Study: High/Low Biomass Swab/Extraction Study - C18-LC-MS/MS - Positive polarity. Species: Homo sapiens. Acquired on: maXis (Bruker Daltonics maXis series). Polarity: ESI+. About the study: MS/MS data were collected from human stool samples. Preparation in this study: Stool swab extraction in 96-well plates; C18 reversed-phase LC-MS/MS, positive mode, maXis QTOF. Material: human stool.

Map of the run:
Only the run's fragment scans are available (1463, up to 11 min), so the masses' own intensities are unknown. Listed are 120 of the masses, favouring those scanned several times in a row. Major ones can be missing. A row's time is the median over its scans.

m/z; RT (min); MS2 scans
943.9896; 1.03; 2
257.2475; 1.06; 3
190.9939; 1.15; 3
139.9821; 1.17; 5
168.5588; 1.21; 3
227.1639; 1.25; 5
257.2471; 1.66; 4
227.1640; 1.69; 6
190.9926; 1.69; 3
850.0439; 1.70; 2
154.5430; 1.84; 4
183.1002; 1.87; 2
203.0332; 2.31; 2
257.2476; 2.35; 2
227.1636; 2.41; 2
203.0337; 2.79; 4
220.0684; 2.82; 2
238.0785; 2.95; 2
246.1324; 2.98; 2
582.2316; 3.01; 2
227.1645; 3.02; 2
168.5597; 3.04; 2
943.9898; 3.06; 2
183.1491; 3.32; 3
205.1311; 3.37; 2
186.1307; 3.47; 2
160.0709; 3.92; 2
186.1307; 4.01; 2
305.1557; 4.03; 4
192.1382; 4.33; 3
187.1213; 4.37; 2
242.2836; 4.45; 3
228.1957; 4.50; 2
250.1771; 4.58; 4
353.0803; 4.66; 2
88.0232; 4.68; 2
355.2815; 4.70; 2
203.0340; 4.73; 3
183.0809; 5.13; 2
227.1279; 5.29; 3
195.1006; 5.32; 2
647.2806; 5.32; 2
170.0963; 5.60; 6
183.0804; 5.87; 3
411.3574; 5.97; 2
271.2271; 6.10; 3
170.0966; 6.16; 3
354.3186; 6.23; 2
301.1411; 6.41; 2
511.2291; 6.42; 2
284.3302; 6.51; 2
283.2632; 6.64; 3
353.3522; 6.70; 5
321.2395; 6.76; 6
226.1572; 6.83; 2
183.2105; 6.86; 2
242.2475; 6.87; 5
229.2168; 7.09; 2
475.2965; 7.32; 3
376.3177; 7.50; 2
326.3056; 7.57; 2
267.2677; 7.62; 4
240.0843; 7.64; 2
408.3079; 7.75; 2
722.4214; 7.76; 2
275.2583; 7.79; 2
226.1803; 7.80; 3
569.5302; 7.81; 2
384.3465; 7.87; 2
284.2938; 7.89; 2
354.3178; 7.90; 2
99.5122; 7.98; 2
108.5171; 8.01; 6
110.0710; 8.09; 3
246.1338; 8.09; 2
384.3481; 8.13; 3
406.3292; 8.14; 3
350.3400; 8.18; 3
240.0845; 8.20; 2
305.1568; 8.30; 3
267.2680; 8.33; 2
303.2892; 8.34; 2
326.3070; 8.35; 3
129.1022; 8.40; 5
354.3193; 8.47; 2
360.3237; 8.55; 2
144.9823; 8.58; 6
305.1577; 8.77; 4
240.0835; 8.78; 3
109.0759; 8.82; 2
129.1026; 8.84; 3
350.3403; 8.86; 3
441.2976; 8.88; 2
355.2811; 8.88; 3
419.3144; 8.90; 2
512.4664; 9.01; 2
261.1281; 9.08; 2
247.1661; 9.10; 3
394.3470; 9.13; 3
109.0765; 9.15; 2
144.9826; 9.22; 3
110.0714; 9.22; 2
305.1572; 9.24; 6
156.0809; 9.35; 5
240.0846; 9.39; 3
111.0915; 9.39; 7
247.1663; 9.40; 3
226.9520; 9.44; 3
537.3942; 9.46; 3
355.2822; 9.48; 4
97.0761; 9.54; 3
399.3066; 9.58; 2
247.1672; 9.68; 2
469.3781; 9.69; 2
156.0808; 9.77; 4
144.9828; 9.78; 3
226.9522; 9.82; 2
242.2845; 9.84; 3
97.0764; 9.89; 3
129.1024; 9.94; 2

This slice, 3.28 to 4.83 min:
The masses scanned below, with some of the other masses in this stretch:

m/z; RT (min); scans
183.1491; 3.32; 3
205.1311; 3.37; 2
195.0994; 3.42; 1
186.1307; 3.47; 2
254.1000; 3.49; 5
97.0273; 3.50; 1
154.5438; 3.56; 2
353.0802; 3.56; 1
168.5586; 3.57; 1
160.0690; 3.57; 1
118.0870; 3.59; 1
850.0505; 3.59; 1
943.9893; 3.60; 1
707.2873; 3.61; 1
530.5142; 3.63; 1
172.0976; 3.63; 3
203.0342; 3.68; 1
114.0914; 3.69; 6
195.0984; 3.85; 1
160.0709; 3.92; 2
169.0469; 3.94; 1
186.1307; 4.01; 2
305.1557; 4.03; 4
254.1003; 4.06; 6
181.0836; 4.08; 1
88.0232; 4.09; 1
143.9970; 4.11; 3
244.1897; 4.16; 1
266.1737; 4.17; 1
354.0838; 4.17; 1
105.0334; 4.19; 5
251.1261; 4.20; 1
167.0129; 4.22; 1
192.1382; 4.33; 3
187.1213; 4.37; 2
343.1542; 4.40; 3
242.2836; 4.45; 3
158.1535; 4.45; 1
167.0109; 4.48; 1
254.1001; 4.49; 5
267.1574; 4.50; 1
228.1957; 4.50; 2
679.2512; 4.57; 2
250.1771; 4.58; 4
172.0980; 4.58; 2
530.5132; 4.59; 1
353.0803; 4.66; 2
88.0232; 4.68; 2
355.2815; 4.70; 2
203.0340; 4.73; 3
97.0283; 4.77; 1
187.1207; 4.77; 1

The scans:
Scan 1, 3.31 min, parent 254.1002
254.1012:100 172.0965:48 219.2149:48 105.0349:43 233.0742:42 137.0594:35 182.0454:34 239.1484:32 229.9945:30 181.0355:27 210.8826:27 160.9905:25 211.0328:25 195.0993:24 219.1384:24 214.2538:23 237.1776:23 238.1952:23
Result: Ion formula probably C10H17NNaO5+. This scan alone may not settle the call. Much of the strong signal is not assigned to this ion.

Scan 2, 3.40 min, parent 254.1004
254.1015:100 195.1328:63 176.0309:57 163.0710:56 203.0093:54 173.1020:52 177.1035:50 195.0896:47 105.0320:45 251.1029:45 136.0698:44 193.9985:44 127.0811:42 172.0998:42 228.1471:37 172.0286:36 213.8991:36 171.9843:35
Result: Composition C10H17NNaO5+; not identified further. This scan alone may not settle the call. Much of the strong signal is not assigned to this ion.

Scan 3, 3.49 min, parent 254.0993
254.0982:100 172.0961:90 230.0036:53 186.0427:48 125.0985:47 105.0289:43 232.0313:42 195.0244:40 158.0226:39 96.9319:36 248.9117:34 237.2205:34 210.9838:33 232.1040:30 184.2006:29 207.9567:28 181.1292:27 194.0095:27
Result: Composition C10H17NNaO5+; not identified further. This scan alone may not settle the call. Much of the strong signal is not assigned to this ion.

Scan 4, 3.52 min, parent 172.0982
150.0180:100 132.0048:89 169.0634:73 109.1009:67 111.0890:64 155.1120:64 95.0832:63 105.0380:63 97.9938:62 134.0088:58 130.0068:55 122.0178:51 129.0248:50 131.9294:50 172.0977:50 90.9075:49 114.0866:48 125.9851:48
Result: Ion formula probably C8H14NO3+. This scan alone may not settle the call. Much of the strong signal is not assigned to this ion.

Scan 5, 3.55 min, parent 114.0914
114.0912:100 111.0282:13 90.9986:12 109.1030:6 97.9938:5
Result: Ion formula probably C6H12NO+.

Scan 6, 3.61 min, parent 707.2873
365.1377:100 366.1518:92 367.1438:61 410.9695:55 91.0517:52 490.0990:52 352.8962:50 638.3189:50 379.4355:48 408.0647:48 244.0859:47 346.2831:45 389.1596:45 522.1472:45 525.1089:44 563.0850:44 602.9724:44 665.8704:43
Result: Ion formula probably C40H44NaO10+. Another ion of the same compound would help confirm this.

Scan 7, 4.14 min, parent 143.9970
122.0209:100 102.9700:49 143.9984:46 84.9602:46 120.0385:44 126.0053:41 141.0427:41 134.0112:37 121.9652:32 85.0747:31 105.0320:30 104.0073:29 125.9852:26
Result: Reads as inorganic or metal-containing ion. This scan alone may not settle the call.

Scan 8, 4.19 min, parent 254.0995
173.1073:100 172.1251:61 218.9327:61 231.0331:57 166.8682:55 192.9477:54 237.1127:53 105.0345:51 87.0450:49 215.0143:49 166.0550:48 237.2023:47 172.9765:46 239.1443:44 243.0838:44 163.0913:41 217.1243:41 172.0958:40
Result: By mass alone: 87.0450 C4H7O2+. No formula scored well. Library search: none.

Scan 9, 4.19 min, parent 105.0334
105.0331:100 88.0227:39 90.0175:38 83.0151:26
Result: Ion formula probably C7H5O+. This scan alone may not settle the call.

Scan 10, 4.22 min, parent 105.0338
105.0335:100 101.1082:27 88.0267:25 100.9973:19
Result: Ion formula probably C7H5O+. This scan alone may not settle the call.

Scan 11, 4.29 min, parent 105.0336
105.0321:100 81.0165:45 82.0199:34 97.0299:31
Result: Ion formula probably C7H5O+. This scan alone may not settle the call. Much of the strong signal is not assigned to this ion.

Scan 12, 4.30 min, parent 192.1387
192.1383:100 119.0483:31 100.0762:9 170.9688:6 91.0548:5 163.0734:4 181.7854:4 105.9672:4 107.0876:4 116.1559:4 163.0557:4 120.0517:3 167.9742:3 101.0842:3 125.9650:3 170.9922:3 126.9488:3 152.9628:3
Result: [M+H]+ of C12H17NO; a weak lead is DEET, CCN(CC)C(=O)c1cccc(C)c1 or something close to it. Class: Benzene and substituted derivatives.
Possible structures for C12H17NO [M+H]+ (probability): DEET, CCN(CC)C(=O)c1cccc(C)c1, p=0.32; N,N-diethyl-2-methylbenzamide, CCN(CC)C(=O)c1ccccc1C, p=0.04; other, p=0.64
Fragment ions: 91.0548: C7H7+; 100.0762: C5H10NO+ (C7H8 lost); 119.0483: C8H7O+ (C4H11N lost); 192.1383: C12H18NO+ precursor

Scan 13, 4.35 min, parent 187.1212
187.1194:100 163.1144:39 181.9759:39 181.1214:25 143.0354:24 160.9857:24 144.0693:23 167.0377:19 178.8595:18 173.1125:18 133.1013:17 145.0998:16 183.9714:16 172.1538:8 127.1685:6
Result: Ion formula probably C10H16N2Na+. Another ion of the same compound would help confirm this.

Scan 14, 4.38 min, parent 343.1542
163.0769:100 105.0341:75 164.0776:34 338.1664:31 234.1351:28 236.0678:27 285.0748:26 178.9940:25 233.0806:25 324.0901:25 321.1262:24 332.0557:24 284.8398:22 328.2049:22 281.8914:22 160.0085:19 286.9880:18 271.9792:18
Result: Ion formula probably C20H23O5+. Much of the strong signal is not assigned to this ion.

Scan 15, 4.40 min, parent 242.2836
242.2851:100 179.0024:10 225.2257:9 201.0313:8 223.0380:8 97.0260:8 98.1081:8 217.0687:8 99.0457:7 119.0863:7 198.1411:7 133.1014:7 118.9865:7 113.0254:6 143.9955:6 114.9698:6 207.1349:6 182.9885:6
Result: Ion formula probably C16H36N+. This scan alone may not settle the call.

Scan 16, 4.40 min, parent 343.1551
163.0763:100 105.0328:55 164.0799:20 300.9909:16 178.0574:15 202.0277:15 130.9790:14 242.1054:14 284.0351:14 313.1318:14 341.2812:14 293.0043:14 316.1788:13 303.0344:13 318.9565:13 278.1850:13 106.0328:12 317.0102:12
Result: [M+H]+ of C20H22O5; a weak lead is Di(propylene glycol) dibenzoate, CC(COCC(C)OC(=O)c1ccccc1)OC(=O)c1ccccc1 or something close to it. Much of the strong signal is not assigned to this ion.

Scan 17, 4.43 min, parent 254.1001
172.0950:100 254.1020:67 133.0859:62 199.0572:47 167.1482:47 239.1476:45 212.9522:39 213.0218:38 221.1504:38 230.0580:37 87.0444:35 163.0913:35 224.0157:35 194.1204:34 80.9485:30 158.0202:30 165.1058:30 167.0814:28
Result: Ion formula probably C10H17NNaO5+. This scan alone may not settle the call. Much of the strong signal is not assigned to this ion.

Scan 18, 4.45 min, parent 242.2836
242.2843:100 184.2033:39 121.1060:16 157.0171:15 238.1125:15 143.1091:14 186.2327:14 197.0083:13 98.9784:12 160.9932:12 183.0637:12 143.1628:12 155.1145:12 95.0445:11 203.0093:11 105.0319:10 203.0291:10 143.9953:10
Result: Ion formula probably C16H36N+. This scan alone may not settle the call. Much of the strong signal is not assigned to this ion.

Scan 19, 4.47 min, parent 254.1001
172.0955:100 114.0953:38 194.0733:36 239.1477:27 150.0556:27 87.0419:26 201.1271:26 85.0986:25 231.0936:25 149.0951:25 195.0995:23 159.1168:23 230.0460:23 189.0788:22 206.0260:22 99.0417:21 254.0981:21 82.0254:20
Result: Ion formula probably C10H17NNaO5+. This scan alone may not settle the call. Much of the strong signal is not assigned to this ion.

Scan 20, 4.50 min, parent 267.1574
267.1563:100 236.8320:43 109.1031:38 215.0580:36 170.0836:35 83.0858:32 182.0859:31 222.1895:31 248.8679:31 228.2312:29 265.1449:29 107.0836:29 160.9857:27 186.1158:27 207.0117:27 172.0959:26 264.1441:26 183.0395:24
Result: By mass alone: 83.0858 C6H11+. No formula scored well. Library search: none.

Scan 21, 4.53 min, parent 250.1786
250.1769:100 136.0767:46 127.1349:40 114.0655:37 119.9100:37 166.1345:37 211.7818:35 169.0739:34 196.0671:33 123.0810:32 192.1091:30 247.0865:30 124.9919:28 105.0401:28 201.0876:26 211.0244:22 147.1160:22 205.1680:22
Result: Ion formula probably C13H25NNaO2+. Another ion of the same compound would help confirm this.

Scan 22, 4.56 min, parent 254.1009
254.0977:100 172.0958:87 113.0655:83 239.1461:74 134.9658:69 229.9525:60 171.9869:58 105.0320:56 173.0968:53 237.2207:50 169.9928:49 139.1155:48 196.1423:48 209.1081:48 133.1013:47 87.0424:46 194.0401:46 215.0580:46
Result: Ion formula probably C10H17NNaO5+. This scan alone may not settle the call. Much of the strong signal is not assigned to this ion.

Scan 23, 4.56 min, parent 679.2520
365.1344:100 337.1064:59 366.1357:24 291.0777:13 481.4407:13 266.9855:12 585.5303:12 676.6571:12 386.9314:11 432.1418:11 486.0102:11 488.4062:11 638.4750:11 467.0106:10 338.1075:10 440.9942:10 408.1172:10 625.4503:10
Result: No formula scored well. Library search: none.

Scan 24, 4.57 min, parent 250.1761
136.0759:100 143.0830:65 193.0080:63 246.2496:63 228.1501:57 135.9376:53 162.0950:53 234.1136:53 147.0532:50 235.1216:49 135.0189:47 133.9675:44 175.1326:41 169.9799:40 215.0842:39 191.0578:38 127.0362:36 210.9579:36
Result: Ion formula probably C13H25NNaO2+. Another ion of the same compound would help confirm this. Much of the strong signal is not assigned to this ion.

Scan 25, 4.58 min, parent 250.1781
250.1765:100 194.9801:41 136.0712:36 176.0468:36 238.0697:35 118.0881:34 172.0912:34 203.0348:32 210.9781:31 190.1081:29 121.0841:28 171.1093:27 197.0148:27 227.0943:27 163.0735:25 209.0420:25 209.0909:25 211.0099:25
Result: Ion formula probably C13H25NNaO2+. Another ion of the same compound would help confirm this. Much of the strong signal is not assigned to this ion.

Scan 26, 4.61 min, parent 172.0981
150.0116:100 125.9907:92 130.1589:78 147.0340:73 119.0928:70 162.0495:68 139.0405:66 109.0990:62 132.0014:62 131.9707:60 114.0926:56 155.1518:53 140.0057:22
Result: By mass alone: 114.0926 C6H12NO+. No formula scored well. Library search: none.

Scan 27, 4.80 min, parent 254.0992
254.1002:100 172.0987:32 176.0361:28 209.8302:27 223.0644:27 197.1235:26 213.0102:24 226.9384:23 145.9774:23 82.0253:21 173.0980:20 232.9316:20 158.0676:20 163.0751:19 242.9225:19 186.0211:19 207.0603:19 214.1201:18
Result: Ion formula probably C10H17NNaO5+. This scan alone may not settle the call. Much of the strong signal is not assigned to this ion.

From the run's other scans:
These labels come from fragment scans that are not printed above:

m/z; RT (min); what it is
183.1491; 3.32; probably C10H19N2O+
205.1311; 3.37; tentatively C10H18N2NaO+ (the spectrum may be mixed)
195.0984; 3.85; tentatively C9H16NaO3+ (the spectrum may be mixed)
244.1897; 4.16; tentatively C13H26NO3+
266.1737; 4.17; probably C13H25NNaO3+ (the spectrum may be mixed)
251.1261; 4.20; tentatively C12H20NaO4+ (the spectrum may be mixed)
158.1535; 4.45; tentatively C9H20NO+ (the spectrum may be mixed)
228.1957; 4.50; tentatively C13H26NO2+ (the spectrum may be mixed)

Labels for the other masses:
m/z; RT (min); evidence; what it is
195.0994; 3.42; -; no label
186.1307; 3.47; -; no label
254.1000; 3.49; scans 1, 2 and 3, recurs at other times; tentatively C10H17NNaO5+ (the spectrum may be mixed) (perhaps background, or a peak's tail)
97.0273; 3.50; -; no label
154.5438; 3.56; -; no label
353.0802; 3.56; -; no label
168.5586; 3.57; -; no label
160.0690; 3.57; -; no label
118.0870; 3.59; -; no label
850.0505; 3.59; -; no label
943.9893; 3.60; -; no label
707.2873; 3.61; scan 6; tentatively C40H44NaO10+
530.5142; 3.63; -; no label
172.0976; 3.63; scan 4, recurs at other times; tentatively C8H14NO3+ (the spectrum may be mixed) (perhaps background, or a peak's tail)
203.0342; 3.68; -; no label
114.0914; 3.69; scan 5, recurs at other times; tentatively C6H12NO+ (perhaps background, or a peak's tail)
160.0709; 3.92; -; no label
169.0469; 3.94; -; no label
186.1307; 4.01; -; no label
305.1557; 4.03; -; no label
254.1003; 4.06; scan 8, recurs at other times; no label (perhaps background, or a peak's tail)
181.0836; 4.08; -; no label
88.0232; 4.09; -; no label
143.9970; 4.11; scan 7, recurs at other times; probably an inorganic or metal-containing ion (perhaps background, or a peak's tail)
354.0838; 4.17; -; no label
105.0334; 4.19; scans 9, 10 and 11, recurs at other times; tentatively C7H5O+ (perhaps background, or a peak's tail)
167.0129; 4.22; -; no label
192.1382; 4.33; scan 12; tentatively DEET or an isomer, C12H17NO [M+H]+
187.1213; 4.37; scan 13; tentatively C10H16N2Na+
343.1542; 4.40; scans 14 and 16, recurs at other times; tentatively Di(propylene glycol) dibenzoate or an isomer, C20H22O5 [M+H]+ (the spectrum may be mixed), usually a lab contaminant (perhaps background, or a peak's tail)
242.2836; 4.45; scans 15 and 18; tentatively C16H36N+
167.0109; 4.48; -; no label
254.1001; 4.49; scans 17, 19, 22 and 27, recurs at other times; tentatively C10H17NNaO5+ (the spectrum may be mixed) (perhaps background, or a peak's tail)
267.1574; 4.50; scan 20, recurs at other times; no label (perhaps background, or a peak's tail)
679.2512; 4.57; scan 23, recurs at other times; no label (perhaps background, or a peak's tail)
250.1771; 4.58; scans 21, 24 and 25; tentatively C13H25NNaO2+
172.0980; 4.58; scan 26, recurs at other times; no label (perhaps background, or a peak's tail)
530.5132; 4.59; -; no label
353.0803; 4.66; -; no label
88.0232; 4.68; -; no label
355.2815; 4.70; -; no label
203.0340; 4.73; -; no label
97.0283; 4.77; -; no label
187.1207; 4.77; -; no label